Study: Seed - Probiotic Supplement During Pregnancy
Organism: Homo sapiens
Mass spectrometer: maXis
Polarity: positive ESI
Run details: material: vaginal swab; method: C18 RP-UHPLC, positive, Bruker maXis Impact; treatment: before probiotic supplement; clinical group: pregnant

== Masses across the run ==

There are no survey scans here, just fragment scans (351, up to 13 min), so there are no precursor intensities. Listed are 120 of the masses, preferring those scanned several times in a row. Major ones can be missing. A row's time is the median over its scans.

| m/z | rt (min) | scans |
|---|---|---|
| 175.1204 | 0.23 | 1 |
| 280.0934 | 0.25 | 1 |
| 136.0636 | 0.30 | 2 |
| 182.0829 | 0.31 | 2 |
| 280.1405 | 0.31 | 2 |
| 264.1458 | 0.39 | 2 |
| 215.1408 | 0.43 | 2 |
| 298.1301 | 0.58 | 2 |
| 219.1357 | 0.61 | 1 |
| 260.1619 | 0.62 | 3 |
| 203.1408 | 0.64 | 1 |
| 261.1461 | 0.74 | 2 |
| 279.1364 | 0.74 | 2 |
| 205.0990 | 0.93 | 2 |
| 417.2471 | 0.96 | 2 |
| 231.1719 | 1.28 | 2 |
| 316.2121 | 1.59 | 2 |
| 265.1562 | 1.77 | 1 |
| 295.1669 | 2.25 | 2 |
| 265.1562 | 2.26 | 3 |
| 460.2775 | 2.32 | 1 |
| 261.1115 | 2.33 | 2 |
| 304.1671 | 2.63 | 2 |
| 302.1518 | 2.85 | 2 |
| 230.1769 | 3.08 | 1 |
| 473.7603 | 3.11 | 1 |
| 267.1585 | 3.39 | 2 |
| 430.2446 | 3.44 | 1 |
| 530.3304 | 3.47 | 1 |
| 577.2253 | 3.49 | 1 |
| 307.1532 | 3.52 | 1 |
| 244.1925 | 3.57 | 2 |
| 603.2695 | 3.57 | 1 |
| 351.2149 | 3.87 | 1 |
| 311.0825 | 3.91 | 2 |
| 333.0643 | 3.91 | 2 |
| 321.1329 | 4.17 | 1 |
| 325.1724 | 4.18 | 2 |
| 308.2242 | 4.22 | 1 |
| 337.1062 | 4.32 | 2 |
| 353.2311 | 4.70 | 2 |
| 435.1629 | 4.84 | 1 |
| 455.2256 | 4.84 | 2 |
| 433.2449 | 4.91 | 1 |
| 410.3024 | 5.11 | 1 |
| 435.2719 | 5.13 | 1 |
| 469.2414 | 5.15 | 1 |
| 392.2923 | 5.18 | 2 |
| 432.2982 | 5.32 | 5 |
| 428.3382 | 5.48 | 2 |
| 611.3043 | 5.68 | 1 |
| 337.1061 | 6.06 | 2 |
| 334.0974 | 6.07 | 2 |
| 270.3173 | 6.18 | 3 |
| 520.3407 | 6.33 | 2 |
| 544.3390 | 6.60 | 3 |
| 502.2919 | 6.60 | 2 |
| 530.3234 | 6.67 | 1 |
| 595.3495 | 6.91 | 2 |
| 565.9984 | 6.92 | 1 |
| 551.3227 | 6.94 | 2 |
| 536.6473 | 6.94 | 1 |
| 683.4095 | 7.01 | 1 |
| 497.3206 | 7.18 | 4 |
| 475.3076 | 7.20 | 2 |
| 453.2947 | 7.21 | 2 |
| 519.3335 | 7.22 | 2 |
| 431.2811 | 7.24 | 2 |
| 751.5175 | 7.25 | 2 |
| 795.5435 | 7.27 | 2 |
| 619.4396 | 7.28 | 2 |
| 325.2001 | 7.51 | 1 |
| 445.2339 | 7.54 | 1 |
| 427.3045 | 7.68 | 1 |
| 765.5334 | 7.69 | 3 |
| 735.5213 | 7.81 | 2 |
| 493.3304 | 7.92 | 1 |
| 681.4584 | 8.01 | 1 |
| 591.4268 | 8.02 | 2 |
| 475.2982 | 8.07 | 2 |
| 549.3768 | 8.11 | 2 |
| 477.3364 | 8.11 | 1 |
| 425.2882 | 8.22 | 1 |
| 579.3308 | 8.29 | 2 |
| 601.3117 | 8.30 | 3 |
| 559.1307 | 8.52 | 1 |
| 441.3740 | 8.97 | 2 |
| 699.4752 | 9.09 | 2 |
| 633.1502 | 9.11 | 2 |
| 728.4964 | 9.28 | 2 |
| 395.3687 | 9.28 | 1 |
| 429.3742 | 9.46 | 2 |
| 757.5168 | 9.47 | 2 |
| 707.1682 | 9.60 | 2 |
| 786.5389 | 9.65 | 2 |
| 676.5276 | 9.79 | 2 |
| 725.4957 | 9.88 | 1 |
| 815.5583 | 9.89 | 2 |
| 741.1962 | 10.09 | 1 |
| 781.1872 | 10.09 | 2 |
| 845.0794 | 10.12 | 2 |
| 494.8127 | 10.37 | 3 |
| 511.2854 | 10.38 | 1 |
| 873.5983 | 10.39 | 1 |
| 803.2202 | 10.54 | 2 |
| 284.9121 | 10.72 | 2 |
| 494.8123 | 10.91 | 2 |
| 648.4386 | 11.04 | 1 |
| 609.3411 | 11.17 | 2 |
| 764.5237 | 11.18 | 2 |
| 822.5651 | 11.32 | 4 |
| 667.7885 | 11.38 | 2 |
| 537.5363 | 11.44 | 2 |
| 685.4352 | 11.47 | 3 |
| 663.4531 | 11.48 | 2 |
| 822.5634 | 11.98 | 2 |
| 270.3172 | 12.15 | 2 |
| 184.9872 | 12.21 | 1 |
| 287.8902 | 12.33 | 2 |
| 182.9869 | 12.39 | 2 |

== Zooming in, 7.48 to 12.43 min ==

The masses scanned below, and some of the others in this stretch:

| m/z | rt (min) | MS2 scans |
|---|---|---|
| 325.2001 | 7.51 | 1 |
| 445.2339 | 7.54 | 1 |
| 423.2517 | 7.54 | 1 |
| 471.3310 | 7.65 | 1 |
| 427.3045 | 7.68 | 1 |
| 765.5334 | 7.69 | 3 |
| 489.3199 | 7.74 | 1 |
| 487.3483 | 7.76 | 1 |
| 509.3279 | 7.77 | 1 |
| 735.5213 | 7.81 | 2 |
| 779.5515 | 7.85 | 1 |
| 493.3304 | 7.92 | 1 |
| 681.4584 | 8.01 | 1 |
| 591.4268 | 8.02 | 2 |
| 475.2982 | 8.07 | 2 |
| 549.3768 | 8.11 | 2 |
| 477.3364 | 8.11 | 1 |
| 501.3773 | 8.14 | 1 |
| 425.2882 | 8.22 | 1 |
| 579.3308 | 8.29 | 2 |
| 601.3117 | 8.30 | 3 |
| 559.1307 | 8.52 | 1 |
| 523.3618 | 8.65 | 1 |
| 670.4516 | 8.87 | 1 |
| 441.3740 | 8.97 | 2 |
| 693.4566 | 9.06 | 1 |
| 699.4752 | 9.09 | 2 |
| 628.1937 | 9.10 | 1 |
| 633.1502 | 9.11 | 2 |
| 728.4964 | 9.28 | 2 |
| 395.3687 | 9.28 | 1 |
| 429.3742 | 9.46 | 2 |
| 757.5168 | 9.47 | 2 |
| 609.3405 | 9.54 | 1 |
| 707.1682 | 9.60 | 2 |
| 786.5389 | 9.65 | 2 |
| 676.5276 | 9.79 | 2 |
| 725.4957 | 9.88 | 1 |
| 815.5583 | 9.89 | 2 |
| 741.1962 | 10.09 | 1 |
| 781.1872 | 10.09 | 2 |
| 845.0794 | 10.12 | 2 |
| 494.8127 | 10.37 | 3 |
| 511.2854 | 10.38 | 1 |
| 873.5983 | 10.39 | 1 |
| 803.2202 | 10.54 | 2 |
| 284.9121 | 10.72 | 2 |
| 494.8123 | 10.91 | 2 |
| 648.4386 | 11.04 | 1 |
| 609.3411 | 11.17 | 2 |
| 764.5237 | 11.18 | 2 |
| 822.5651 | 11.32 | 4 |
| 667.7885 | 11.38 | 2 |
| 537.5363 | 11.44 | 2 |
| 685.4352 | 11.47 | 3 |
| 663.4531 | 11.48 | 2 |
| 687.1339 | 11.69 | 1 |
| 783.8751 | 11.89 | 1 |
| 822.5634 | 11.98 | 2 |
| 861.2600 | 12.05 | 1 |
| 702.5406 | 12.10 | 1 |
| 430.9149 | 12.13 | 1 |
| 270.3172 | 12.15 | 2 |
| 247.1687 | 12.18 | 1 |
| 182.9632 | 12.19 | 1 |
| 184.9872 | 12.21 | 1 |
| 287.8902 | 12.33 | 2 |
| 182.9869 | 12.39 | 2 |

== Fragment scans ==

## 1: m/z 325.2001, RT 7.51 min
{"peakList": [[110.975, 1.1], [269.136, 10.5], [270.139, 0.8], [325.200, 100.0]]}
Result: Tentatively dibutyl 2-butoxybutanedioate, CCCCOC(=O)CC(OCCCC)C(=O)OCCCC (C16H30O5, [M+Na]+). Another ion of the same compound would help confirm this. Estimated probability 0.54.

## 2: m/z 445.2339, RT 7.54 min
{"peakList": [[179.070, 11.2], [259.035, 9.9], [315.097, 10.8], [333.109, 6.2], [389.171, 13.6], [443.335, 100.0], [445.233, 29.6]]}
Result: Best ion formula, uncertain: C20H39NaO7P+. Some main peaks are unassigned, so the spectrum may be mixed.

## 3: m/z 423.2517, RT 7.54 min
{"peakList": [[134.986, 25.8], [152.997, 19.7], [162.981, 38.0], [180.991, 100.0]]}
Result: Tentatively dibutyl 2-dibutoxyphosphorylbutanedioate, CCCCOC(=O)CC(C(=O)OCCCC)P(=O)(OCCCC)OCCCC (C20H39O7P, [M+H]+). Estimated probability 0.64. Class: Organic phosphonic acids and derivatives.
Candidates for C20H39O7P [M+H]+, with the chance of each: dibutyl 2-dibutoxyphosphorylbutanedioate, CCCCOC(=O)CC(C(=O)OCCCC)P(=O)(OCCCC)OCCCC: 64%; none of these: 36%

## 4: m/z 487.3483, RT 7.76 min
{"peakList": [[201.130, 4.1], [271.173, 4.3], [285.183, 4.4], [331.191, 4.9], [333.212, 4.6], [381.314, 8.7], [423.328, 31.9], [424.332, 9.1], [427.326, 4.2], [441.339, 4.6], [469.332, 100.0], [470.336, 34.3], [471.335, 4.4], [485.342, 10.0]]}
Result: Ion C30H47O5+, likely [M+H]+ of C30H46O5; structure open. A better scan would help confirm this. Estimated probability 0.82.

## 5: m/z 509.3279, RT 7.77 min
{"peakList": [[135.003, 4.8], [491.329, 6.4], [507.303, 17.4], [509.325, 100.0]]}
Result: Appears at about the same time as scan 4, and together they fit one molecule, C30H46O5, as [M+H]+ there and [M+Na]+ here. So this ion is probably C30H46NaO5+.

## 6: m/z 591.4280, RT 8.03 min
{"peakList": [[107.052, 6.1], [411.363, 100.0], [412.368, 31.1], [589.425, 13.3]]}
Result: Best ion formula, uncertain: C35H59O7+. Estimated probability 0.67.
Candidates for C35H58O7 [M+H]+, with the chance of each: CCC(CCC(C)C1CCC2C3C(=O)C=C4CC(OC5OC(CO)C(O)C(O)C5O)CCC4(C)C3CCC12C)C(C)C: 47%; none of these: 53%

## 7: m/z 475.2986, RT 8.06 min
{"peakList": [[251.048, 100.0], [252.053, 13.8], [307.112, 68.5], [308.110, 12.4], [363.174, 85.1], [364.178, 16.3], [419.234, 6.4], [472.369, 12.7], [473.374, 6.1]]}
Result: Tentatively bis(2,4-ditert-butylphenyl) hydrogen phosphate, CC(C)(C)c1ccc(OP(=O)(O)Oc2ccc(C(C)(C)C)cc2C(C)(C)C)c(C(C)(C)C)c1 (C28H43O4P, [M+H]+). Estimated probability 0.57. Class: Organic phosphoric acids and derivatives.
Candidates for C28H43O4P [M+H]+, with the chance of each: bis(2,4-ditert-butylphenyl) hydrogen phosphate, CC(C)(C)c1ccc(OP(=O)(O)Oc2ccc(C(C)(C)C)cc2C(C)(C)C)c(C(C)(C)C)c1: 57%; none of these: 43%

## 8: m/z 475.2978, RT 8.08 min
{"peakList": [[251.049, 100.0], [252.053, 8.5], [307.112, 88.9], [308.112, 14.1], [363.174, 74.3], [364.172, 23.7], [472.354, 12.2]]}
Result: Ion C28H44O4P+, likely [M+H]+ of C28H43O4P; structure open. Estimated probability 0.90. Class: Organic phosphoric acids and derivatives.

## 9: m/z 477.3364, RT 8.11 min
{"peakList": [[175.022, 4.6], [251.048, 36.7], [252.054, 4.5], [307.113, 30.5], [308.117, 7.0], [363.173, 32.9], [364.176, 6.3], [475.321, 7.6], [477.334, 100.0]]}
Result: Composition C30H46NaO3+; not identified further. Another ion of the same compound would help confirm this.

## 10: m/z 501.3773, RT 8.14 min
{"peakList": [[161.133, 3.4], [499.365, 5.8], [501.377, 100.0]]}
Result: Best ion formula, uncertain: C28H53O7+. Another ion of the same compound would help confirm this.

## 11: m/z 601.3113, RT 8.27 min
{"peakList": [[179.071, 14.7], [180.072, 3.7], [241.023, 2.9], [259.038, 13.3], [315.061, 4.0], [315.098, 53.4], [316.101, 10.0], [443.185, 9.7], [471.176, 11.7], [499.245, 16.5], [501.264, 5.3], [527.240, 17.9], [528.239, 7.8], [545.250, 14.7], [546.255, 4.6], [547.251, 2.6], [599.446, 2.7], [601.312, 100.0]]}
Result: Ion C28H51NaO10P+, likely [M+Na]+ of C28H51O10P; structure open. Estimated probability 0.83.

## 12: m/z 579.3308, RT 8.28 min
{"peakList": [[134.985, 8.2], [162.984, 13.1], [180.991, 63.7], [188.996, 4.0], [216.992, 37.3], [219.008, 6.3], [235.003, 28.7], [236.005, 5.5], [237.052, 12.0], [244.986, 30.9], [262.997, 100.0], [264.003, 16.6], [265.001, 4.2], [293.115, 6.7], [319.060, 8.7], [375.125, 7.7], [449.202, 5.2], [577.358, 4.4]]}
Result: Comes out with scan 11, and the two masses fit one molecule, C28H51O10P, as [M+Na]+ there and [M+H]+ here. So this ion is probably C28H52O10P+.
Candidates for C28H51O10P [M+H]+, with the chance of each: CCCCOC(=O)CC(C(=O)OCCCC)P(=O)(OCCCC)C(CC(=O)OCCCC)C(=O)OCCCC (in silico): 18%; none of these: 82%

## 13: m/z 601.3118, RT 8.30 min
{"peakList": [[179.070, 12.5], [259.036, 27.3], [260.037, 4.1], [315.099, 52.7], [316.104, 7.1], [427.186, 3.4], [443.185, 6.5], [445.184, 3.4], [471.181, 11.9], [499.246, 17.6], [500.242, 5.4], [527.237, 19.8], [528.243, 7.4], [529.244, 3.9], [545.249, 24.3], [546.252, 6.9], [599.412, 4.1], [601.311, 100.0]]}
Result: Ion C28H51NaO10P+, likely [M+Na]+ of C28H51O10P; structure open. Estimated probability 0.83.

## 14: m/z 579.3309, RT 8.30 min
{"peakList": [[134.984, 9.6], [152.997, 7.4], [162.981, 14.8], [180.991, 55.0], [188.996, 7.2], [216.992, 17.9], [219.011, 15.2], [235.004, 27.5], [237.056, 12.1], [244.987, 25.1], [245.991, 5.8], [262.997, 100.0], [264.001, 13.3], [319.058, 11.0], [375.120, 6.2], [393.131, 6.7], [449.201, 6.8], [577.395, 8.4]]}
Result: Comes out with scan 11, and together they fit one molecule, C28H51O10P, as [M+Na]+ there and [M+H]+ here. So this ion is probably C28H52O10P+.
Candidates for C28H51O10P [M+H]+, with the chance of each: CCCCOC(=O)CC(C(=O)OCCCC)P(=O)(OCCCC)C(CC(=O)OCCCC)C(=O)OCCCC (in silico): 18%; none of these: 82%

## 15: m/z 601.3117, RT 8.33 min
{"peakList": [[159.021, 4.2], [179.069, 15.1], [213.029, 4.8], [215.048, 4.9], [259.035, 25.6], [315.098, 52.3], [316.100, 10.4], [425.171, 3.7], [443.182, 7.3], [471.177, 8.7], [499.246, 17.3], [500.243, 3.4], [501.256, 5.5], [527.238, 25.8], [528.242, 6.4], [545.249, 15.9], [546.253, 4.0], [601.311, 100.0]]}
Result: Ion C28H51NaO10P+, likely [M+Na]+ of C28H51O10P; structure open. Estimated probability 0.84.

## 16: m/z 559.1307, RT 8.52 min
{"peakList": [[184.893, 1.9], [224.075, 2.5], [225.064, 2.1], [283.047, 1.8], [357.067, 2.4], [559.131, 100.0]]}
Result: Likely siloxane background ion. A better scan would help confirm this. Estimated probability 0.92.

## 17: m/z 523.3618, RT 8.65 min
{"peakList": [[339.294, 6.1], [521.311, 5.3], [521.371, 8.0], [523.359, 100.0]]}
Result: Best ion formula, uncertain: C28H52NaO7+. A better scan would help confirm this.

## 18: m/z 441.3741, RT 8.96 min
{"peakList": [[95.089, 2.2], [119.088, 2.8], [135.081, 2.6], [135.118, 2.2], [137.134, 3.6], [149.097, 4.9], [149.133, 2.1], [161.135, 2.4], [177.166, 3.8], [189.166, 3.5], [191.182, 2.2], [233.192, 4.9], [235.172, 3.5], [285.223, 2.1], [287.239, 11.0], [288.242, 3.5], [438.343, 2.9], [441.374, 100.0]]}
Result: [M+H]+ of C30H48O2; probably 11-oxo-alpha-amyrin, CC1CCC2(C)CCC3(C)C(=CC(=O)C4C5(C)CCC(O)C(C)(C)C5CCC43C)C2C1C or a near isomer. Estimated probability 0.78. Class: Prenol lipids.
Candidates for C30H48O2 [M+H]+, with the chance of each: 11-oxo-alpha-amyrin, CC1CCC2(C)CCC3(C)C(=CC(=O)C4C5(C)CCC(O)C(C)(C)C5CCC43C)C2C1C: 45%; 11-oxo-beta-amyrin, CC1(C)CCC2(C)CCC3(C)C(=CC(=O)C4C5(C)CCC(O)C(C)(C)C5CCC43C)C2C1: 30%; none of these: 25%

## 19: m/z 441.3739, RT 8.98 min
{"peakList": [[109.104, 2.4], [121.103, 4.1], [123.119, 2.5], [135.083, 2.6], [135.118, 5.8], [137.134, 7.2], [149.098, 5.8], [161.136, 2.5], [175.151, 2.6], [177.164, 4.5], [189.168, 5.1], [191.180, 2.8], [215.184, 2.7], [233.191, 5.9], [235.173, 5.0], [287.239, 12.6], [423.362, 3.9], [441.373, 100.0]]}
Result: [M+H]+ of C30H48O2, probably 11-oxo-alpha-amyrin, CC1CCC2(C)CCC3(C)C(=CC(=O)C4C5(C)CCC(O)C(C)(C)C5CCC43C)C2C1C. Estimated probability 0.72. Class: Prenol lipids.
Candidates for C30H48O2 [M+H]+, with the chance of each: 11-oxo-alpha-amyrin, CC1CCC2(C)CCC3(C)C(=CC(=O)C4C5(C)CCC(O)C(C)(C)C5CCC43C)C2C1C: 72%; 11-oxo-beta-amyrin, CC1(C)CCC2(C)CCC3(C)C(=CC(=O)C4C5(C)CCC(O)C(C)(C)C5CCC43C)C2C1: 16%; none of these: 12%

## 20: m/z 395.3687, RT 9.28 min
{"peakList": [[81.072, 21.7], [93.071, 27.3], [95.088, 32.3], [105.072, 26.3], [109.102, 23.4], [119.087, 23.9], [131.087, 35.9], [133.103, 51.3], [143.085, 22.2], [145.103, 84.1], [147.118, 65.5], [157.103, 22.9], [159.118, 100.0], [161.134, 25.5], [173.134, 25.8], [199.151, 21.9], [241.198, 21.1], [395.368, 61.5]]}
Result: Best ion formula, uncertain: C29H47+. Estimated probability 0.88.
Candidates, with the chance of each: Ikshusterol, CCC(CCC(C)C1CCC2C3C(O)C=C4CC(O)CCC4(C)C3CCC12C)C(C)C as [M+H-2H2O]+: 19%; Stigmast-4-ene-3,6-diol, CCC(CCC(C)C1CCC2C3CC(O)C4=CC(O)CCC4(C)C3CCC12C)C(C)C as [M+H-2H2O]+: 4%; CCC(CCC(C)C1CCC2C3C=CC4=CC=CCC4(C)C3CCC12C)C(C)C as [M+H]+: 4%; none of these: 73%

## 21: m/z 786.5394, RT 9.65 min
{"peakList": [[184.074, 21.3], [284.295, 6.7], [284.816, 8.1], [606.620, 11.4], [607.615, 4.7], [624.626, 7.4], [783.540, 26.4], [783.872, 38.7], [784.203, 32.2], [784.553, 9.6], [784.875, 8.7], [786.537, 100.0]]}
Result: Best ion formula, uncertain: C42H77NO10P+. A better scan would help confirm this.

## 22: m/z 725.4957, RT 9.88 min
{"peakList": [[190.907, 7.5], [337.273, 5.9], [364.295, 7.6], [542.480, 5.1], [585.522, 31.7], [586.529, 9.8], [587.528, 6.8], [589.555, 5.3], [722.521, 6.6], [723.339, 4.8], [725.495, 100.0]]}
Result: Best ion formula, uncertain: C39H75KO7P+. Another ion of the same compound would help confirm this.

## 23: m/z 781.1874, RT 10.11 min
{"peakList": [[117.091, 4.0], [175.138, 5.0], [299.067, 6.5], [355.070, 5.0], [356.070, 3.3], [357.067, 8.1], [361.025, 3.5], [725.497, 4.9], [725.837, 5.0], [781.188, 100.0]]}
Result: Likely siloxane background ion. A better scan would help confirm this. Estimated probability 0.89.

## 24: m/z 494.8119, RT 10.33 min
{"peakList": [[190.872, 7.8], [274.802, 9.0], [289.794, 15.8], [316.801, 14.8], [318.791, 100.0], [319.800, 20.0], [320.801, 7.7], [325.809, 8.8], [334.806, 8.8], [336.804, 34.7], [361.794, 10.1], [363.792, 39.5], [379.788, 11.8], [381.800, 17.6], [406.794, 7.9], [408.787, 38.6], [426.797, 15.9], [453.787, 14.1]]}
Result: Likely inorganic or metal-containing ion. Estimated probability 0.80.

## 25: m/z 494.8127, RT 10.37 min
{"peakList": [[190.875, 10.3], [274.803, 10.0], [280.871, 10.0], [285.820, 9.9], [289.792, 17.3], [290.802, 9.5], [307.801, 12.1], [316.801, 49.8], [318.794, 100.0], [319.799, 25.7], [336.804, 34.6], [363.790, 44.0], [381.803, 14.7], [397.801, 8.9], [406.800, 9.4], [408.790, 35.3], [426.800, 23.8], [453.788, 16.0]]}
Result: Likely inorganic or metal-containing ion. Estimated probability 0.80.

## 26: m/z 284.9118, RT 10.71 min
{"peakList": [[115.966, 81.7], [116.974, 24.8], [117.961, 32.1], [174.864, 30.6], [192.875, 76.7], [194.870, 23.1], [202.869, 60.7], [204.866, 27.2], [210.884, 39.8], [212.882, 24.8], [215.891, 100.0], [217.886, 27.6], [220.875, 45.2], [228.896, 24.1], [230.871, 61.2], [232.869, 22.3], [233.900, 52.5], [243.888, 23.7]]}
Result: Likely inorganic or metal-containing ion. Estimated probability 0.80.

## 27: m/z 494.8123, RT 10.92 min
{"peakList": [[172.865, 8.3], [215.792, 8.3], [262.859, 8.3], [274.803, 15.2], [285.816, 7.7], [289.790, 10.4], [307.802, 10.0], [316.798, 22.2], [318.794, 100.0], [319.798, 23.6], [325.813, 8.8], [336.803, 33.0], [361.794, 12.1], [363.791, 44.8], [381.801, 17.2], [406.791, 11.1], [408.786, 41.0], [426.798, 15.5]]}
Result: Likely inorganic or metal-containing ion. Estimated probability 0.80.

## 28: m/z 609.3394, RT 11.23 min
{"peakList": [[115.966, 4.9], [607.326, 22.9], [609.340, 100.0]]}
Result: Best ion formula, uncertain: C34H50NaO8+. A better scan would help confirm this.

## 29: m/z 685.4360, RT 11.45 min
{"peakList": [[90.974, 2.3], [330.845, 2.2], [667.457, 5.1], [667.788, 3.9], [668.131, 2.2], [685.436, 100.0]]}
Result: Best ion formula, uncertain: C42H63NaO4P+. Another ion of the same compound would help confirm this.

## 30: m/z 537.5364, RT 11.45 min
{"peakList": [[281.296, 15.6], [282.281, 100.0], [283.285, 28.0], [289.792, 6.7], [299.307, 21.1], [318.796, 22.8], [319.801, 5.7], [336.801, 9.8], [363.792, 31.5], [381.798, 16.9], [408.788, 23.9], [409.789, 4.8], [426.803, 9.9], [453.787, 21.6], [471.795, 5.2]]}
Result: [M+H]+ of C34H68N2O2; a weak lead is N-[2-(hexadecanoylamino)ethyl]hexadecanamide, CCCCCCCCCCCCCCCC(=O)NCCNC(=O)CCCCCCCCCCCCCCC or something close to it.

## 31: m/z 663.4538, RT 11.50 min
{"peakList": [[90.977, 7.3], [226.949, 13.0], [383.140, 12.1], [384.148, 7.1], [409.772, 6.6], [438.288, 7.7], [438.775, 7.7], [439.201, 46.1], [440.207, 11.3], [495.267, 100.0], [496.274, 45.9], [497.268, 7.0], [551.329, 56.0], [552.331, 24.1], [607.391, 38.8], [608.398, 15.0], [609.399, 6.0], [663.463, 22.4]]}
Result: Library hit: Tris(2,4-di-tert-butylphenyl)phosphate; C42H63O4P; [M+H]+; CC(C)(C)c1ccc(OP(=O)(Oc2ccc(C(C)(C)C)cc2C(C)(C)C)Oc2ccc(C(C)(C)C)cc2C(C)(C)C)c(C(C)(C)C)c1. (Organic acids and derivatives / Organic phosphoric acids and derivatives)

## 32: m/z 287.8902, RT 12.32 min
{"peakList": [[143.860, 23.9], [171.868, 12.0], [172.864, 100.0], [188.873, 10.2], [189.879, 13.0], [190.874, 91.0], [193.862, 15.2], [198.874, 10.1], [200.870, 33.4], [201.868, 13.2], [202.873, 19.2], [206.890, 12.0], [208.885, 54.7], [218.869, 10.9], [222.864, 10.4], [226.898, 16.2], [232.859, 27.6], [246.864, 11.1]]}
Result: Likely inorganic or metal-containing ion. Estimated probability 0.80.

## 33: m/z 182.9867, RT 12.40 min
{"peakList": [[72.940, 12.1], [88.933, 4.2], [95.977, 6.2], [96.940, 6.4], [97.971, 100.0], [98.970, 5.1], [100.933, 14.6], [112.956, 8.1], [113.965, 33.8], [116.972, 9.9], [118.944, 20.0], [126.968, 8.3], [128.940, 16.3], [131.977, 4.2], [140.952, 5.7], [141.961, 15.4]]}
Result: Likely inorganic or metal-containing ion. Estimated probability 0.80.

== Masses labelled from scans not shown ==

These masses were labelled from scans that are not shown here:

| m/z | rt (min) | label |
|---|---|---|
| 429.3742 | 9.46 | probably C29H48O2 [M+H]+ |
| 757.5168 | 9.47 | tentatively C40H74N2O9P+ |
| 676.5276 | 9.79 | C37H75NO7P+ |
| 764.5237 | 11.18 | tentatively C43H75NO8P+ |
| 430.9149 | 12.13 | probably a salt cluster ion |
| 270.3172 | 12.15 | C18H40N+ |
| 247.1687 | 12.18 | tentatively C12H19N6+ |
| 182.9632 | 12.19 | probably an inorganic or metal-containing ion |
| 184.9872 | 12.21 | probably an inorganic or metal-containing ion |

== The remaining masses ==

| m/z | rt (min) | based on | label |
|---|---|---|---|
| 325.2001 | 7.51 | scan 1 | tentatively dibutyl 2-butoxybutanedioate, C16H30O5 [M+Na]+, usually a lab contaminant |
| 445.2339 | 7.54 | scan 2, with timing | probably [M+Na]+ of the molecule that gives 423.2517 (tentatively dibutyl 2-dibutoxyphosphorylbutanedioate), usually a lab contaminant |
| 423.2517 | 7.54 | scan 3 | tentatively dibutyl 2-dibutoxyphosphorylbutanedioate, C20H39O7P [M+H]+, usually a lab contaminant |
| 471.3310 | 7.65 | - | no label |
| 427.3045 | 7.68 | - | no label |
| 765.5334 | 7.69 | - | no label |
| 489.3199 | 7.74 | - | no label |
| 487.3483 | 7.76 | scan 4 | probably C30H46O5 [M+H]+ |
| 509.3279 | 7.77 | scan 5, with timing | probably [M+Na]+ of the molecule that gives 487.3483 (C30H46O5) |
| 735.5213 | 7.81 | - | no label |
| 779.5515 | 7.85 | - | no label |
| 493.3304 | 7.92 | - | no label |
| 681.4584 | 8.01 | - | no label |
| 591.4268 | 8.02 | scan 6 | tentatively C35H59O7+ |
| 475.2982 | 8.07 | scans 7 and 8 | tentatively bis(2,4-ditert-butylphenyl) hydrogen phosphate, C28H43O4P [M+H]+, usually a lab contaminant |
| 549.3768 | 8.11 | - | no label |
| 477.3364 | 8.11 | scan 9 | probably C30H46NaO3+ |
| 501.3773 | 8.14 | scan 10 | tentatively C28H53O7+ |
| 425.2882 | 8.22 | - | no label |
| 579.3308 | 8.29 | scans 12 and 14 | probably C28H51O10P [M+H]+ |
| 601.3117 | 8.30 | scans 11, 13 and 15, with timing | probably [M+Na]+ of the molecule that gives 579.3308 (C28H51O10P) |
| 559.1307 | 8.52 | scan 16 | probably a siloxane background ion |
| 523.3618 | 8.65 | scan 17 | tentatively C28H52NaO7+ |
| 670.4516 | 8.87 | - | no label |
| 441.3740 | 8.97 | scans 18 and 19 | likely 11-oxo-alpha-amyrin or an isomer, C30H48O2 [M+H]+ |
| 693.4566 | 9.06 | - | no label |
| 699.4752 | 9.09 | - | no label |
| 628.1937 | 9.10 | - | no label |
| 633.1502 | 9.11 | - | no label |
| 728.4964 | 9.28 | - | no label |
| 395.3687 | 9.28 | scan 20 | tentatively C29H47+ |
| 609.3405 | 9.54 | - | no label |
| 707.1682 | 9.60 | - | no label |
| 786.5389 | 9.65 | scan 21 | tentatively C42H77NO10P+ |
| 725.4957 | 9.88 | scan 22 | tentatively C39H75KO7P+ |
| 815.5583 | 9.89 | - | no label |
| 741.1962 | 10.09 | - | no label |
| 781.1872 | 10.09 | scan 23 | probably a siloxane background ion |
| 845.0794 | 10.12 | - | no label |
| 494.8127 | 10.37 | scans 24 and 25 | probably an inorganic or metal-containing ion |
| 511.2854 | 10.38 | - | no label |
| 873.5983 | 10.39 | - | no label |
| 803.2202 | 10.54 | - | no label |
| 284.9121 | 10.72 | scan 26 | probably an inorganic or metal-containing ion |
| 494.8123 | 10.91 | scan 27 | probably an inorganic or metal-containing ion |
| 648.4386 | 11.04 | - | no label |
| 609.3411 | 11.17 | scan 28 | tentatively C34H50NaO8+ |
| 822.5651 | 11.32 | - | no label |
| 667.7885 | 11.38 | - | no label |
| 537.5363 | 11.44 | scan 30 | tentatively N-[2-(hexadecanoylamino)ethyl]hexadecanamide or an isomer, C34H68N2O2 [M+H]+, usually a lab contaminant |
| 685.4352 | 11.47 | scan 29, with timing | probably [M+Na]+ of the molecule that gives 663.4531 (putatively Tris(2,4-di-tert-butylphenyl)phosphate), usually a lab contaminant |
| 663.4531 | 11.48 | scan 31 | putatively Tris(2,4-di-tert-butylphenyl)phosphate, C42H63O4P [M+H]+, usually a lab contaminant |
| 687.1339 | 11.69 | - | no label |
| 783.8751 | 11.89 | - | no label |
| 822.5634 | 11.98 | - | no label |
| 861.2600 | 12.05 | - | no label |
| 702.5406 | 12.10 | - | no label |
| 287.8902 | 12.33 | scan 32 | probably an inorganic or metal-containing ion |
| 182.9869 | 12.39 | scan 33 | probably an inorganic or metal-containing ion |

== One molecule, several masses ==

- At 7.54 min, 2 masses probably come from one molecule, tentatively dibutyl 2-dibutoxyphosphorylbutanedioate (C20H39O7P), usually a lab contaminant: 423.2517 [M+H]+ and 445.2339 [M+Na]+.
- At 7.76 min, 2 masses probably come from one molecule, C30H46O5: 487.3483 [M+H]+ and 509.3279 [M+Na]+.
- At 8.29 min, 2 masses probably come from one molecule, C28H51O10P: 579.3308 [M+H]+ and 601.3117 [M+Na]+.
- At 11.48 min, 2 masses probably come from one molecule, putatively Tris(2,4-di-tert-butylphenyl)phosphate (C42H63O4P), usually a lab contaminant: 663.4531 [M+H]+ and 685.4352 [M+Na]+.